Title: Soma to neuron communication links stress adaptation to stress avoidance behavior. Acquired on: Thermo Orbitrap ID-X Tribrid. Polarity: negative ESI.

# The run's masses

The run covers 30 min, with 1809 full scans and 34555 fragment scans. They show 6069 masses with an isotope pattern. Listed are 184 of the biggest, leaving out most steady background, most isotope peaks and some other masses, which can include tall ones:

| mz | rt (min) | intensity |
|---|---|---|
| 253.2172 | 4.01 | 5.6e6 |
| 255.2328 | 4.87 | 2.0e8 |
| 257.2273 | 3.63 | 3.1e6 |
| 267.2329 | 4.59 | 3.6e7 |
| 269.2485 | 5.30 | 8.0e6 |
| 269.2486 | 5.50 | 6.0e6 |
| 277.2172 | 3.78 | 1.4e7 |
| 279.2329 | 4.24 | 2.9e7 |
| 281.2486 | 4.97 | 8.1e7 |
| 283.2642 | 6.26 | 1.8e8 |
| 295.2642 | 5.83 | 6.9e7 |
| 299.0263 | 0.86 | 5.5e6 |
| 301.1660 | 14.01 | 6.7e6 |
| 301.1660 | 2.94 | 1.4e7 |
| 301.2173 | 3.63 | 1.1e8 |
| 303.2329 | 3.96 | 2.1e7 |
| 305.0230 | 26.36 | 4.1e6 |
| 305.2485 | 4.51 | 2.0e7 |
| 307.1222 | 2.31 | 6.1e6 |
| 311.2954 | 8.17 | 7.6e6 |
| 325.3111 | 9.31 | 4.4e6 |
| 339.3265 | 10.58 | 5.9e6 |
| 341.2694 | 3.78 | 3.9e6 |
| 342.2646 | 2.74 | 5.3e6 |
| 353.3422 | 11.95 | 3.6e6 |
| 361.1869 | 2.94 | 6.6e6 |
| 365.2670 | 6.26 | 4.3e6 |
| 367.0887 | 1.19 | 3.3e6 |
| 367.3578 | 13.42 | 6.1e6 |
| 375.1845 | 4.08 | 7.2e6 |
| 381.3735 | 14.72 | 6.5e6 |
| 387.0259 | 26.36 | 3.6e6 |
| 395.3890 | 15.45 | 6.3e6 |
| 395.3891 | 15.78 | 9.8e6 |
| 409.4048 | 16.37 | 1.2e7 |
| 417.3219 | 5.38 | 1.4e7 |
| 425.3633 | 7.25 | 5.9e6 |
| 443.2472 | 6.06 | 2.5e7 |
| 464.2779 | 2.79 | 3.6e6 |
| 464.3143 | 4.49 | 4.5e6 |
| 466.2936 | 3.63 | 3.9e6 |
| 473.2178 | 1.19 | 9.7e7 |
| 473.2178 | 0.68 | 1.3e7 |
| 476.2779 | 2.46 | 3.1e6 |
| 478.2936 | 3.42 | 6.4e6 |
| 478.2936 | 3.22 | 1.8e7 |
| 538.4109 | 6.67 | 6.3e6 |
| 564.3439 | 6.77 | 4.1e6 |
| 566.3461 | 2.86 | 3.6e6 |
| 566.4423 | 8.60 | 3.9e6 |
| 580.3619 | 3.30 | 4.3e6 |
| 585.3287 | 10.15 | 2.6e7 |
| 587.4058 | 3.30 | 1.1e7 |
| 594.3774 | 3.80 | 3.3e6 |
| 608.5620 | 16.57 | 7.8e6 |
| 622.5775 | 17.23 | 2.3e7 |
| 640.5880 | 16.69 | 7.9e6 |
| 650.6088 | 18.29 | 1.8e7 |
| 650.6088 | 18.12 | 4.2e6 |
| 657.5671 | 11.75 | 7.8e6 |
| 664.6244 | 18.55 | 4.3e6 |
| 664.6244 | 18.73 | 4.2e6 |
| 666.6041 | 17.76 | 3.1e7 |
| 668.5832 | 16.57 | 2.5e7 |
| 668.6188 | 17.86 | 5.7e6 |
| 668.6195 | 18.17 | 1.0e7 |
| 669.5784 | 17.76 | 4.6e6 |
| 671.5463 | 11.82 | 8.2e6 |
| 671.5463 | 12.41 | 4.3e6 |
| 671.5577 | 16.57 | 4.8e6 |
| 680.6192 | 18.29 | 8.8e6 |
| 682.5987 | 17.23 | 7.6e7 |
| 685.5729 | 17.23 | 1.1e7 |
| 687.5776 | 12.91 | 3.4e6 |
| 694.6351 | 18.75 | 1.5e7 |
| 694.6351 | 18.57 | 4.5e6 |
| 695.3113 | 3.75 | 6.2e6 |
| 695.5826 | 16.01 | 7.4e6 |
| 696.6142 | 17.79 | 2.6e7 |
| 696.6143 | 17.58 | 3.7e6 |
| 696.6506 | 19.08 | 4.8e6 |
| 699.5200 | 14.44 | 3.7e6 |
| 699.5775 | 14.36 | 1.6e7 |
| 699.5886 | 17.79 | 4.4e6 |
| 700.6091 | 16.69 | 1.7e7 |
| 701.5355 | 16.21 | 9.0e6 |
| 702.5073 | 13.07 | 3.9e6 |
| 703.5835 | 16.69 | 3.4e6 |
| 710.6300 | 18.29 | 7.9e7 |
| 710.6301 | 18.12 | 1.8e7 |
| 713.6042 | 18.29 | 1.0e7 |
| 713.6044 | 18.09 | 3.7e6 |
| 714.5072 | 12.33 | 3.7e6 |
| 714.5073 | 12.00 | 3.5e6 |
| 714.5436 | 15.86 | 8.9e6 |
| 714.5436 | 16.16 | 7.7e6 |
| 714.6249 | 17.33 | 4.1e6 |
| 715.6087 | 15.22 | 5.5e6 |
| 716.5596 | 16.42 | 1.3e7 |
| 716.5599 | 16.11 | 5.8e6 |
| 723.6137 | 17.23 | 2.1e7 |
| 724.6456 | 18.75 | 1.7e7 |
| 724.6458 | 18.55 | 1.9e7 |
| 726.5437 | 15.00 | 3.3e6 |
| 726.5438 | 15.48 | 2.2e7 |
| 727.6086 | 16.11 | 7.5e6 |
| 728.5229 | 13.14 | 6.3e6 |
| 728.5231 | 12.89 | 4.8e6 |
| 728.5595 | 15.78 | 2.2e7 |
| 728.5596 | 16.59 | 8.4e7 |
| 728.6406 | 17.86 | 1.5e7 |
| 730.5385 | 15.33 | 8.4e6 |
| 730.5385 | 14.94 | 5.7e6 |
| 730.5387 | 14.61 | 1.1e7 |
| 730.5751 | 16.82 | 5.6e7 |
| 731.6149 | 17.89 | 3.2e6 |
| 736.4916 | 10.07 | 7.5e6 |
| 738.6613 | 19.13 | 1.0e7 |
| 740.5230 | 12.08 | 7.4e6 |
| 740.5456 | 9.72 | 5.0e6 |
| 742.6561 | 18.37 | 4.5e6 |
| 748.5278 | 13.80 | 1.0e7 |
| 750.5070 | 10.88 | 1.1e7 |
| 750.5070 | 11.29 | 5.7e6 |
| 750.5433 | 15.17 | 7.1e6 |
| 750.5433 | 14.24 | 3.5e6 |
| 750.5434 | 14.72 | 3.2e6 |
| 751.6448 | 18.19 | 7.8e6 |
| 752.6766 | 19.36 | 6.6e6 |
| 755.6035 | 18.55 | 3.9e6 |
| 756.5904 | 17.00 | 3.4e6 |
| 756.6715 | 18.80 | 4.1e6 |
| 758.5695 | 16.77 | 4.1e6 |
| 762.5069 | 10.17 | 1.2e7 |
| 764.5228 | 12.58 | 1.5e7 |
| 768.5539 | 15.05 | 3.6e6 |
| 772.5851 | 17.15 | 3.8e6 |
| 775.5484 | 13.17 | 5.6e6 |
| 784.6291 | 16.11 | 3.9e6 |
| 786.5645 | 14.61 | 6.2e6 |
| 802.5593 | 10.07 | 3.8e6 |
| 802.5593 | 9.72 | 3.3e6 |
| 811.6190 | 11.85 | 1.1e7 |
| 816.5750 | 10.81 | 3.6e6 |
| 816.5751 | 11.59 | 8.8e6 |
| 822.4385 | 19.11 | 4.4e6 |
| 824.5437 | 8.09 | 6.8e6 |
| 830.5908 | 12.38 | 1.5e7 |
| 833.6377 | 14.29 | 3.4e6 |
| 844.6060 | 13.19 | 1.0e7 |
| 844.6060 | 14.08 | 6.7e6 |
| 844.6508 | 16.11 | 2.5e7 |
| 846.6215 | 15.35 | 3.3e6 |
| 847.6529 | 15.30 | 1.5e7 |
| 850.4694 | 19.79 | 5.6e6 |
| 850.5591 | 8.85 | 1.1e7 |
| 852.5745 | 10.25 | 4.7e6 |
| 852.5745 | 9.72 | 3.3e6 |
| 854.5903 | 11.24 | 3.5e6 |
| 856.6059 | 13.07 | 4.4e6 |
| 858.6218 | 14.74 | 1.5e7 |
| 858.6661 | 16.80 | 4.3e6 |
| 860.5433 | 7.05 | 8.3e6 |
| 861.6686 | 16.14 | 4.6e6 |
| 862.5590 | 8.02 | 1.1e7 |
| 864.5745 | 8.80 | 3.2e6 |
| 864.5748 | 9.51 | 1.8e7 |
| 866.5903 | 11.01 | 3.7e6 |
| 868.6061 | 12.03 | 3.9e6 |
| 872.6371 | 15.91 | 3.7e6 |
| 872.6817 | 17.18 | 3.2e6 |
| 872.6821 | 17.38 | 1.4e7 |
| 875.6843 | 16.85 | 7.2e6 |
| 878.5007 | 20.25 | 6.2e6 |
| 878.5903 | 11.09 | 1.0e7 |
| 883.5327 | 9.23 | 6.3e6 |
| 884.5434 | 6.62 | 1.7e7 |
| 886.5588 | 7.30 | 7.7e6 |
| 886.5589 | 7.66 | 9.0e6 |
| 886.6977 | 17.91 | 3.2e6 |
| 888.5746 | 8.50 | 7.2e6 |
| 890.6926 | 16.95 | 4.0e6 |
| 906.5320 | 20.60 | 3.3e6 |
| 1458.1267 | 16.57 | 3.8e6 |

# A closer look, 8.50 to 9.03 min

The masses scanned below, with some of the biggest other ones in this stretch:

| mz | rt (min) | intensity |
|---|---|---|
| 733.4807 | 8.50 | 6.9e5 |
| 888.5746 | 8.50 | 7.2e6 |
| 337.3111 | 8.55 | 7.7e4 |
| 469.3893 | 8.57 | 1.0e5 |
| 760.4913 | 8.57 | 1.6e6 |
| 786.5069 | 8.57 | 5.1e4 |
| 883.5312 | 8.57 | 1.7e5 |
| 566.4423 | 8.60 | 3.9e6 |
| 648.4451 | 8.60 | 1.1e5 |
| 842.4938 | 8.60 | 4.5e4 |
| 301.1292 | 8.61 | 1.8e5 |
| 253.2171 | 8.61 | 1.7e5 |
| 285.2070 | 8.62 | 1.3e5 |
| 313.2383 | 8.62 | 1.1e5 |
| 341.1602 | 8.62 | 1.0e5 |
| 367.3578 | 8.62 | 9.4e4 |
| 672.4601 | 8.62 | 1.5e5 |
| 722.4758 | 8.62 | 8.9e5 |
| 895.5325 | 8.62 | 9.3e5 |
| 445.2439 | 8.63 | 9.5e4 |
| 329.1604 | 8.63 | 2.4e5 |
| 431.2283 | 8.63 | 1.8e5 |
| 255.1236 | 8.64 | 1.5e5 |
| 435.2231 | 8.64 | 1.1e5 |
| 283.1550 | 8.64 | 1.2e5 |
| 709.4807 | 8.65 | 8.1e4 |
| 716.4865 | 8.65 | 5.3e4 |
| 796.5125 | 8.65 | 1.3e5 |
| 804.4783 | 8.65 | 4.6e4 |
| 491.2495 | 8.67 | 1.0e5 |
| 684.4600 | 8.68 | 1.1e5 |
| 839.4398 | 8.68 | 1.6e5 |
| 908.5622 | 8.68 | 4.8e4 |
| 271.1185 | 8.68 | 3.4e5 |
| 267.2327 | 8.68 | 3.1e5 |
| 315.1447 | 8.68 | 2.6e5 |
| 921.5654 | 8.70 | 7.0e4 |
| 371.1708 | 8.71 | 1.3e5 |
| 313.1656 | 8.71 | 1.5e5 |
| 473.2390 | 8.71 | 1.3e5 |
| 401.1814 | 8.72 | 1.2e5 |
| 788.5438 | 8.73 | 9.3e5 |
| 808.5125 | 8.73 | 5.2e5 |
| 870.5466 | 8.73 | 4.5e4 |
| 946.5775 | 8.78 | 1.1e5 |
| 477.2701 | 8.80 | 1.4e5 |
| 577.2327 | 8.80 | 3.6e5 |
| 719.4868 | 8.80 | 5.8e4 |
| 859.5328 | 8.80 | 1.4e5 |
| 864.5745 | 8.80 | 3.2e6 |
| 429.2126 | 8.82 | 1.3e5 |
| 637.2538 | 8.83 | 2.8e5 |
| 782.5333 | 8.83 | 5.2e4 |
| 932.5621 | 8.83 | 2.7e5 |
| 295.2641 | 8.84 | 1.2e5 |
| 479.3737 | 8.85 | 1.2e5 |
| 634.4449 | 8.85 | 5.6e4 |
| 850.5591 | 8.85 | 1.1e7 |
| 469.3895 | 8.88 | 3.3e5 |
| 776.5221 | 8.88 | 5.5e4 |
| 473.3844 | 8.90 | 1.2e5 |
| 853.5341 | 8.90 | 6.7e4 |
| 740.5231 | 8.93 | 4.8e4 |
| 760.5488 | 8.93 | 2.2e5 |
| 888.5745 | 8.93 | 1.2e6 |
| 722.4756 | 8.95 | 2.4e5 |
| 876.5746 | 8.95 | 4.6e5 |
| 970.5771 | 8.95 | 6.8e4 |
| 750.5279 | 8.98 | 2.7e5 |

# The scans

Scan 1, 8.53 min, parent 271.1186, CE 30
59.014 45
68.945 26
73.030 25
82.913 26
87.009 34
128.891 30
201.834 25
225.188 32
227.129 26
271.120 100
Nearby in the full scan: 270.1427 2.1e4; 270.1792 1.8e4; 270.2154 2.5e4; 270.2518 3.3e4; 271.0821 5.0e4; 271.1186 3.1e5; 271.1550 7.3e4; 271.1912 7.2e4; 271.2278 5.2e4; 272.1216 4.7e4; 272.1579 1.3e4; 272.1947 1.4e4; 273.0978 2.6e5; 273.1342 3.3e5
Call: Ion formula C13H19O6-; adduct and structure open. A better scan would help confirm this.

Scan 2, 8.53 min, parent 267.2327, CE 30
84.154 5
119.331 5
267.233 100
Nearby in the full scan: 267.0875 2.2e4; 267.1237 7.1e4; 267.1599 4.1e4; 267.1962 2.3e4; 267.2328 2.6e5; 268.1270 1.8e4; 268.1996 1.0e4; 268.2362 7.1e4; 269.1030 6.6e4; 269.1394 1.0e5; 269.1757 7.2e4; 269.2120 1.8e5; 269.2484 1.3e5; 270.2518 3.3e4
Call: Best ion formula, uncertain: C17H31O2-. This ion alone may not settle the call.

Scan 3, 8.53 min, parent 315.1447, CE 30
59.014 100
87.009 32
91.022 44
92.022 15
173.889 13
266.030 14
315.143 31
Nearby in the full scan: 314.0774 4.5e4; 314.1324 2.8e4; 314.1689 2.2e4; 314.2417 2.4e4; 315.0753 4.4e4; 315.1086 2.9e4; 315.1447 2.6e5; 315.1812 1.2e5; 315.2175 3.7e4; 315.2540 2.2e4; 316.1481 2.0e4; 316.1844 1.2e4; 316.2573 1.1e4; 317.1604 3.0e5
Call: Ion formula C15H23O7-; adduct and structure open. A better scan would help confirm this.
Peak assignments: 59.014: C2H3O2- | 87.009: C3H3O3- | 315.143: C15H23O7- (precursor)

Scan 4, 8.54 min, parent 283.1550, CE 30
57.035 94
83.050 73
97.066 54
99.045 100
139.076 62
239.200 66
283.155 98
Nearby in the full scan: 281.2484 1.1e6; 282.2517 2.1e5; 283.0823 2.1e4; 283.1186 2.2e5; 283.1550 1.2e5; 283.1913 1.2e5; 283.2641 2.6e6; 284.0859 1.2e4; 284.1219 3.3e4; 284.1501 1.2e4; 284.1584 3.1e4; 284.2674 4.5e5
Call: Ion formula C15H23O5-; adduct and structure open. A better scan would help confirm this. The spectrum may be mixed.
Peak assignments: 57.035: C3H5O- | 83.050: C5H7O- | 97.066: C6H9O- | 99.045: C5H7O2- | 139.076: C8H11O2- | 283.155: C15H23O5- (precursor)

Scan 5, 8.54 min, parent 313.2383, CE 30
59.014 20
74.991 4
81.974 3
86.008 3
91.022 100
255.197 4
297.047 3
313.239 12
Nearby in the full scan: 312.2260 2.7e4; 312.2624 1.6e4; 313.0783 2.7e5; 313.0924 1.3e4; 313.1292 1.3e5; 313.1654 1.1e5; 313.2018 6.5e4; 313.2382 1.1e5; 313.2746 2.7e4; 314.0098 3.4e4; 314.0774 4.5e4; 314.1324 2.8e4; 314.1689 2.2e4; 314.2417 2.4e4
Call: Ion formula C18H33O4-; adduct and structure open. A better scan would help confirm this. Some main peaks are unassigned, so the spectrum may be mixed. The spectrum may be mixed.

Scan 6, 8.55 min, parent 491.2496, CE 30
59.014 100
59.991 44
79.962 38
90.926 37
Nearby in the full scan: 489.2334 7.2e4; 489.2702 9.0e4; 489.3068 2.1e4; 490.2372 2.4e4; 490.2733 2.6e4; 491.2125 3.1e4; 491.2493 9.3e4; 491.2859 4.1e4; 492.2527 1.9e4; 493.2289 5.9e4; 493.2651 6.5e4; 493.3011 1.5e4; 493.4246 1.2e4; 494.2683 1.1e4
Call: Best ion formula, uncertain: C23H39O11-. A better scan would help confirm this. Some main peaks are unassigned, so the spectrum may be mixed.

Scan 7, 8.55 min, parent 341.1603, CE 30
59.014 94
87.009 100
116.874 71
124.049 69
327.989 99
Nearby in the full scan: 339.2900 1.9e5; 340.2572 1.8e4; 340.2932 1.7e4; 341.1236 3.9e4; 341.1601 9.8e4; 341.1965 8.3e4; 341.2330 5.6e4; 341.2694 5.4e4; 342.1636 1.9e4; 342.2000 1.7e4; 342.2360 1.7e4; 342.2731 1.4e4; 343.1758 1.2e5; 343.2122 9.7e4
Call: Best ion formula, uncertain: C17H25O7-. The spectrum may be mixed.

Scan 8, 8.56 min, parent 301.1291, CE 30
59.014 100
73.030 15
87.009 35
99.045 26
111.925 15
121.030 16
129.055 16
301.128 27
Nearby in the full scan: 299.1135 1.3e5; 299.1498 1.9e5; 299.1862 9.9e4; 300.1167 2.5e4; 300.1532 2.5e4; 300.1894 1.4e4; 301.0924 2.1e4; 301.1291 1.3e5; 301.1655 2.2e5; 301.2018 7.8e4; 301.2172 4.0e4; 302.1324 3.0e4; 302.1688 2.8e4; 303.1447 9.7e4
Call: Best ion formula, uncertain: C14H21O7-. The spectrum may be mixed.
Peak assignments: 59.014: C2H3O2- | 73.030: C3H5O2- | 87.009: C3H3O3- | 99.045: C5H7O2- | 121.030: C7H5O2- | 129.055: C6H9O3- | 301.128: C14H21O7- (precursor)

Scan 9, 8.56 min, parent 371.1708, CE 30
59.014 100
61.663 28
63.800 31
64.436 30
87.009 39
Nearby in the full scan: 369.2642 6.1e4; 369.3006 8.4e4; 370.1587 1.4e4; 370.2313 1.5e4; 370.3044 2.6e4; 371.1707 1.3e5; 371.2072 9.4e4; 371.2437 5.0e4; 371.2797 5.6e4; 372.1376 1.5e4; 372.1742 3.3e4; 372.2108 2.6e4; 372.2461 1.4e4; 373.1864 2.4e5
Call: Ion formula C18H27O8-; adduct and structure open. The spectrum may be mixed.
Peak assignments: 59.014: C2H3O2- | 87.009: C3H3O3-

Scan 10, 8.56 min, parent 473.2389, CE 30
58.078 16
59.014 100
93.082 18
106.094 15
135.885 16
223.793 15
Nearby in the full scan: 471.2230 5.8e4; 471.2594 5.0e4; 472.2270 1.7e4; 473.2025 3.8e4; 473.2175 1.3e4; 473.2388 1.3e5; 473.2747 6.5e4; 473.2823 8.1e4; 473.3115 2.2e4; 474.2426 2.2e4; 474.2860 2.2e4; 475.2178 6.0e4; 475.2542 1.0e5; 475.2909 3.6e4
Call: Best ion formula, uncertain: C23H37O10-. A better scan would help confirm this. The spectrum may be mixed.
Peak assignments: 59.014: C2H3O2-

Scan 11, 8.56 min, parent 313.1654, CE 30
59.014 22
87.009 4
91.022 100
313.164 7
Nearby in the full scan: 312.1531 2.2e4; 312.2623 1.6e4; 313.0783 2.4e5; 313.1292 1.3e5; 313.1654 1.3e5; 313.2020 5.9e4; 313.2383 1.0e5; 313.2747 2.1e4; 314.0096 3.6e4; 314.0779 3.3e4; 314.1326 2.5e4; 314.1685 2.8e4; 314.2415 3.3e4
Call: Best ion formula, uncertain: C16H25O6-. A better scan would help confirm this. Some main peaks are unassigned, so the spectrum may be mixed. The spectrum may be mixed.

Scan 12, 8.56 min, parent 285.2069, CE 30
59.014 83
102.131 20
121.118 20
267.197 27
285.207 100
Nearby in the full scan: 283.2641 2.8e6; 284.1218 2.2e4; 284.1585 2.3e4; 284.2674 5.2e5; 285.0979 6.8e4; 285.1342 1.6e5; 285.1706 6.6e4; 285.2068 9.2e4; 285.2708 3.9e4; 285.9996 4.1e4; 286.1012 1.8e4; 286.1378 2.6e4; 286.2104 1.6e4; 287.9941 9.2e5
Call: C16H29O4-; most likely C16H30O4 as [M-H]-. No structure assigned. The spectrum may be mixed.
Peak assignments: 59.014: C2H3O2- | 267.197: C16H27O3- (H2O lost) | 285.207: C16H29O4- (precursor)

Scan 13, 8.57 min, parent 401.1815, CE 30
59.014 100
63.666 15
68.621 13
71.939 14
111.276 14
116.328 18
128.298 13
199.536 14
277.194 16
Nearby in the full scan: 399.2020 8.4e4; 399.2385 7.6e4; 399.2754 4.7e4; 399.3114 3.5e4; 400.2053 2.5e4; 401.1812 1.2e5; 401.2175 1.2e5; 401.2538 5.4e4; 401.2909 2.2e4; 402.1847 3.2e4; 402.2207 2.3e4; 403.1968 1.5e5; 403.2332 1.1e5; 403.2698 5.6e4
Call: Ion formula C19H29O9-; adduct and structure open. A better scan would help confirm this. Some main peaks are unassigned, so the spectrum may be mixed. The spectrum may be mixed.

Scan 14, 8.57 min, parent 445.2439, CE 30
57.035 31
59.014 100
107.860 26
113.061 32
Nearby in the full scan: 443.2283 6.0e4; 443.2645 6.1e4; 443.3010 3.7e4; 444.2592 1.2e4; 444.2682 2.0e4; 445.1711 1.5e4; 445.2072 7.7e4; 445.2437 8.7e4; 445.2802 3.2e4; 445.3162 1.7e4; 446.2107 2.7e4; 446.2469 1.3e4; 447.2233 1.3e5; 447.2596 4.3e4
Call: Best ion formula, uncertain: C22H37O9-. A better scan would help confirm this. The spectrum may be mixed.
Peak assignments: 57.035: C3H5O- | 59.014: C2H3O2- | 113.061: C6H9O2-

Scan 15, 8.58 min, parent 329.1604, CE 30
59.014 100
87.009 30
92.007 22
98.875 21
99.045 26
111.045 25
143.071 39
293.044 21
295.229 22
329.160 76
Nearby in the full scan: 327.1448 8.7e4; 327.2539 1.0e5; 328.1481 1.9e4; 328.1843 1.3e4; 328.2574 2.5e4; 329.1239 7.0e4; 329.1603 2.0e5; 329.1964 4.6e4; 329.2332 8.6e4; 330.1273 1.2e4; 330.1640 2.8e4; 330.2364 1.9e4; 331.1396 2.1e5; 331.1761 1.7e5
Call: Best ion formula, uncertain: C16H25O7-. A better scan would help confirm this. The spectrum may be mixed.
Peak assignments: 59.014: C2H3O2- | 87.009: C3H3O3- | 99.045: C5H7O2- | 111.045: C6H7O2- | 143.071: C7H11O3- | 329.160: C16H25O7- (precursor)

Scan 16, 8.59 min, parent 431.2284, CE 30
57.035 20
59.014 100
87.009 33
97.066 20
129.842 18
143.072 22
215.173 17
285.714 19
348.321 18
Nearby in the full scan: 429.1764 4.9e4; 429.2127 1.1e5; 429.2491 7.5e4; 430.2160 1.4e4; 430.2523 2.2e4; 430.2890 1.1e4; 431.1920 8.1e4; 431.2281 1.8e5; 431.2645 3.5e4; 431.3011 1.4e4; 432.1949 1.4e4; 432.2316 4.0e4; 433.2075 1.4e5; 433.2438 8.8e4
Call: Best ion formula, uncertain: C21H35O9-.
Peak assignments: 57.035: C3H5O- | 59.014: C2H3O2- | 87.009: C3H3O3- | 97.066: C6H9O- | 143.072: C7H11O3-

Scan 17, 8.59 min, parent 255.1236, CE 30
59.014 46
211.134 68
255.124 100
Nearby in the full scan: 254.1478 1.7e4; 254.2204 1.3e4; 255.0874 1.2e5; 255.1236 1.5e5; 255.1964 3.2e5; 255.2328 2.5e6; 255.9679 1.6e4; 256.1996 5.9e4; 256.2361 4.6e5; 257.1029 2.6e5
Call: C13H19O5-; most likely C13H20O5 as [M-H]-. No structure assigned. The spectrum may be mixed.
Peak assignments: 59.014: C2H3O2- | 211.134: C12H19O3- (CO2 lost) | 255.124: C13H19O5- (precursor)

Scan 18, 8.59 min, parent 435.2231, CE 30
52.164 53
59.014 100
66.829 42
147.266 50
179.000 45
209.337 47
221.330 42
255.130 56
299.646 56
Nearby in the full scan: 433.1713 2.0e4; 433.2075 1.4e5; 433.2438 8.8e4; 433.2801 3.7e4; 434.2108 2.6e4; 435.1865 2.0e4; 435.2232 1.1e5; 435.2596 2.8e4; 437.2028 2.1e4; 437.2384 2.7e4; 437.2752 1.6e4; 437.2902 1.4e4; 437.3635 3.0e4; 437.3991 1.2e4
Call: Best ion formula, uncertain: C20H35O10-. A better scan would help confirm this. Some main peaks are unassigned, so the spectrum may be mixed.

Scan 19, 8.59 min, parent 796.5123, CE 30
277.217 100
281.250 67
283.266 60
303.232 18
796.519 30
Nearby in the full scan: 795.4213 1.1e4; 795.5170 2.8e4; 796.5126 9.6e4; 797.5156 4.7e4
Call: A weak lead: PS 37:4, C43H76NO10P, [M-H]-.
Peak assignments: 277.217: C18H29O2- | 281.250: C18H33O2- | 796.519: C43H75NO10P- (precursor)

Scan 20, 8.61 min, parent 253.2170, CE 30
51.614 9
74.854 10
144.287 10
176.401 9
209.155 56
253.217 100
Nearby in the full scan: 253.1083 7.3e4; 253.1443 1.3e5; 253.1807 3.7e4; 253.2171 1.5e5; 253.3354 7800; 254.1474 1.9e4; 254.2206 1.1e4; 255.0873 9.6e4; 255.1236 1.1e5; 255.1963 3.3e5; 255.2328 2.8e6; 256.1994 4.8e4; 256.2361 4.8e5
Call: C16H29O2-; most likely C16H30O2 as [M-H]-. No structure assigned. A better scan would help confirm this. The spectrum may be mixed.
Peak assignments: 209.155: C13H21O2- (C3H8 lost) | 253.217: C16H29O2- (precursor)

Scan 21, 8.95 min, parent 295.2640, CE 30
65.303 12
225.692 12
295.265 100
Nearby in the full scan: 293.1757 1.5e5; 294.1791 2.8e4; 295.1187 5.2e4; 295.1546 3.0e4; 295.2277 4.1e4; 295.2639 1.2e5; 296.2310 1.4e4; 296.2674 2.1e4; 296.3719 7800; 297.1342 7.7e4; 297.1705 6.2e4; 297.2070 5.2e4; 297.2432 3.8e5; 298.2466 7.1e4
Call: Best ion formula, uncertain: C19H35O2-. A better scan would help confirm this. The spectrum may be mixed.

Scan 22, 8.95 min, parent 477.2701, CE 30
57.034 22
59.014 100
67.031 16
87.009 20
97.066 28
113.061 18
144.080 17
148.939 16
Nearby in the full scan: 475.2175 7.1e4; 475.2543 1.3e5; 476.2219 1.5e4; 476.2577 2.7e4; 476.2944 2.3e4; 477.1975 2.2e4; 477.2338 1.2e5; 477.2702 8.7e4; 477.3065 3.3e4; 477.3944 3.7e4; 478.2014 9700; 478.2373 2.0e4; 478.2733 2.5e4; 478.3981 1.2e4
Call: Best ion formula, uncertain: C23H41O10-. This ion alone may not settle the call. The spectrum may be mixed.
Peak assignments: 57.034: C3H5O- | 59.014: C2H3O2- | 87.009: C3H3O3- | 97.066: C6H9O- | 113.061: C6H9O2-

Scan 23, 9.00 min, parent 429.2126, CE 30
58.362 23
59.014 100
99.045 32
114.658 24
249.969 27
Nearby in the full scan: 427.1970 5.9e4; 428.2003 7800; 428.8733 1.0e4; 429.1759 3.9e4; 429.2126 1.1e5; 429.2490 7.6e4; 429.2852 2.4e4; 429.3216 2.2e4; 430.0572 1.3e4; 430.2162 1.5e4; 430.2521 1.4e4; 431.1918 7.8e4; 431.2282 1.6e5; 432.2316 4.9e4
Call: Ion formula C21H33O9-; adduct and structure open. A better scan would help confirm this. The spectrum may be mixed.
Peak assignments: 59.014: C2H3O2- | 99.045: C5H7O2-

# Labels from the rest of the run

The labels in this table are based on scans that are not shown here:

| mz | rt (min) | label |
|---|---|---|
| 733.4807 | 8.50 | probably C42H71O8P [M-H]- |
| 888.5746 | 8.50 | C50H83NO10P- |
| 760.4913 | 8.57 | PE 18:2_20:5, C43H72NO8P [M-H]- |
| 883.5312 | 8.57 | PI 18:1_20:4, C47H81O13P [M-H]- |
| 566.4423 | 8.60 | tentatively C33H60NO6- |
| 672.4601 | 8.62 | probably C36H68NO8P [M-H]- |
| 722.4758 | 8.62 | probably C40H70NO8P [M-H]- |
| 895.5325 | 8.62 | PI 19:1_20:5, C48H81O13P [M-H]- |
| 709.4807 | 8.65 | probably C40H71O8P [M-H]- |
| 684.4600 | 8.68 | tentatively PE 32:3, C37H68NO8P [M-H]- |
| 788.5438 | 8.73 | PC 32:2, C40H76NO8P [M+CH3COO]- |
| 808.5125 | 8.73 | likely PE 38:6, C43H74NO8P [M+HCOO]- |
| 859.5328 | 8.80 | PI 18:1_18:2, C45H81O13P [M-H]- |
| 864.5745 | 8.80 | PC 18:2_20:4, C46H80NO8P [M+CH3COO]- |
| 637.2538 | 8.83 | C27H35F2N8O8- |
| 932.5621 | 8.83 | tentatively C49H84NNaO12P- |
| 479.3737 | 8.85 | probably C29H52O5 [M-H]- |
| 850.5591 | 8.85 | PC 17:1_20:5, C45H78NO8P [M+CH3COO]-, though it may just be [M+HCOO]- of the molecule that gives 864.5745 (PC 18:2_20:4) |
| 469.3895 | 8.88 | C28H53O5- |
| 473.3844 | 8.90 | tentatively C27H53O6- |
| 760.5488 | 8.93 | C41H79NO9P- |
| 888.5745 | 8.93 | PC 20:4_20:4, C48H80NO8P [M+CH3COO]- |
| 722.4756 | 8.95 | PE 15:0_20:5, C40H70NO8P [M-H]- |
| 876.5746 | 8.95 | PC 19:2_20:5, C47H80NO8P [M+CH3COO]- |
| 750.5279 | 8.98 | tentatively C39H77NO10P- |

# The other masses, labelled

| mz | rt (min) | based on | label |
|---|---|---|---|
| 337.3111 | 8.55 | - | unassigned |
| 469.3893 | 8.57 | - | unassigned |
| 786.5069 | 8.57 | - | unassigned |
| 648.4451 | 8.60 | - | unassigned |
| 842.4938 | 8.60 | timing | probably [M-H+CH3COONa]- of the molecule that gives 760.4913 (PE 18:2_20:5) |
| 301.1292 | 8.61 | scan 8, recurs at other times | tentatively C14H21O7- (the spectrum may be mixed) (perhaps background, or a peak's tail) |
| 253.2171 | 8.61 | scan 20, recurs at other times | probably C16H30O2 [M-H]- (the spectrum may be mixed) (perhaps background, or a peak's tail) |
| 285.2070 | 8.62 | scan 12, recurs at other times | probably C16H30O4 [M-H]- (the spectrum may be mixed) (perhaps background, or a peak's tail) |
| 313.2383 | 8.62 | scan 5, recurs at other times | probably C18H33O4- (the spectrum may be mixed) (perhaps background, or a peak's tail) |
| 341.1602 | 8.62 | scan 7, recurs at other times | tentatively C17H25O7- (the spectrum may be mixed) (perhaps background, or a peak's tail) |
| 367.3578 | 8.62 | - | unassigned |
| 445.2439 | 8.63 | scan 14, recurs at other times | tentatively C22H37O9- (the spectrum may be mixed) (perhaps background, or a peak's tail) |
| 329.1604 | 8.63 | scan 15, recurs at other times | tentatively C16H25O7- (the spectrum may be mixed) (perhaps background, or a peak's tail) |
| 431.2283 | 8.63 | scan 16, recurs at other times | tentatively C21H35O9- (perhaps background, or a peak's tail) |
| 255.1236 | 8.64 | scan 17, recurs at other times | probably C13H20O5 [M-H]- (the spectrum may be mixed) (perhaps background, or a peak's tail) |
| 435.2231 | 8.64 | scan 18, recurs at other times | tentatively C20H35O10- (the spectrum may be mixed) (perhaps background, or a peak's tail) |
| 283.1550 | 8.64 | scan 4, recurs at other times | probably C15H23O5- (the spectrum may be mixed) (perhaps background, or a peak's tail) |
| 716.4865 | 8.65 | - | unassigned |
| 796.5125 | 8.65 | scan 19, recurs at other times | tentatively PS 37:4, C43H76NO10P [M-H]- (perhaps background, or a peak's tail) |
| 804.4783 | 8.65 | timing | probably [M-H+CH3COONa]- of the molecule that gives 722.4758 (C40H70NO8P) |
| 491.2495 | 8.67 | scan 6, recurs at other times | tentatively C23H39O11- (the spectrum may be mixed) (perhaps background, or a peak's tail) |
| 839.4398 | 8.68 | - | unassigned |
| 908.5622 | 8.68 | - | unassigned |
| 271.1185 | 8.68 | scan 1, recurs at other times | probably C13H19O6- (perhaps background, or a peak's tail) |
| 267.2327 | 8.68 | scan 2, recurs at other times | tentatively C17H31O2- (perhaps background, or a peak's tail) |
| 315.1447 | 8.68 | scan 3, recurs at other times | probably C15H23O7- (perhaps background, or a peak's tail) |
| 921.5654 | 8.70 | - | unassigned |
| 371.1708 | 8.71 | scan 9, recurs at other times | C18H27O8- (the spectrum may be mixed) (perhaps background, or a peak's tail) |
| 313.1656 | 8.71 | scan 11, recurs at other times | tentatively C16H25O6- (the spectrum may be mixed) (perhaps background, or a peak's tail) |
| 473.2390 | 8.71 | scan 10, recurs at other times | tentatively C23H37O10- (the spectrum may be mixed) (perhaps background, or a peak's tail) |
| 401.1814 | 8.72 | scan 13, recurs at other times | probably C19H29O9- (the spectrum may be mixed) (perhaps background, or a peak's tail) |
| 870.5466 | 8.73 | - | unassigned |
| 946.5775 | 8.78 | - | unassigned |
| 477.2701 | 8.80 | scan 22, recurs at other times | tentatively C23H41O10- (the spectrum may be mixed) (perhaps background, or a peak's tail) |
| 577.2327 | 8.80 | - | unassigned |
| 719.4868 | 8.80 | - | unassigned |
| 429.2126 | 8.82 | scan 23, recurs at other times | probably C21H33O9- (the spectrum may be mixed) (perhaps background, or a peak's tail) |
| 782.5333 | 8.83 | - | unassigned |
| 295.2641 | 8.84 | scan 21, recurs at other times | tentatively C19H35O2- (the spectrum may be mixed) (perhaps background, or a peak's tail) |
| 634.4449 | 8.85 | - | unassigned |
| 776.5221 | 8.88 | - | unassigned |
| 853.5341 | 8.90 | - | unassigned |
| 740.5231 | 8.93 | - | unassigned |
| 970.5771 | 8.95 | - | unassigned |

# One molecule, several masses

- At 8.57 min, 2 masses probably come from one molecule, PE 18:2_20:5 (C43H72NO8P): 760.4913 [M-H]- and 842.4938 [M-H+CH3COONa]-.
- At 8.62 min, 2 masses probably come from one molecule, C40H70NO8P: 722.4758 [M-H]- and 804.4783 [M-H+CH3COONa]-.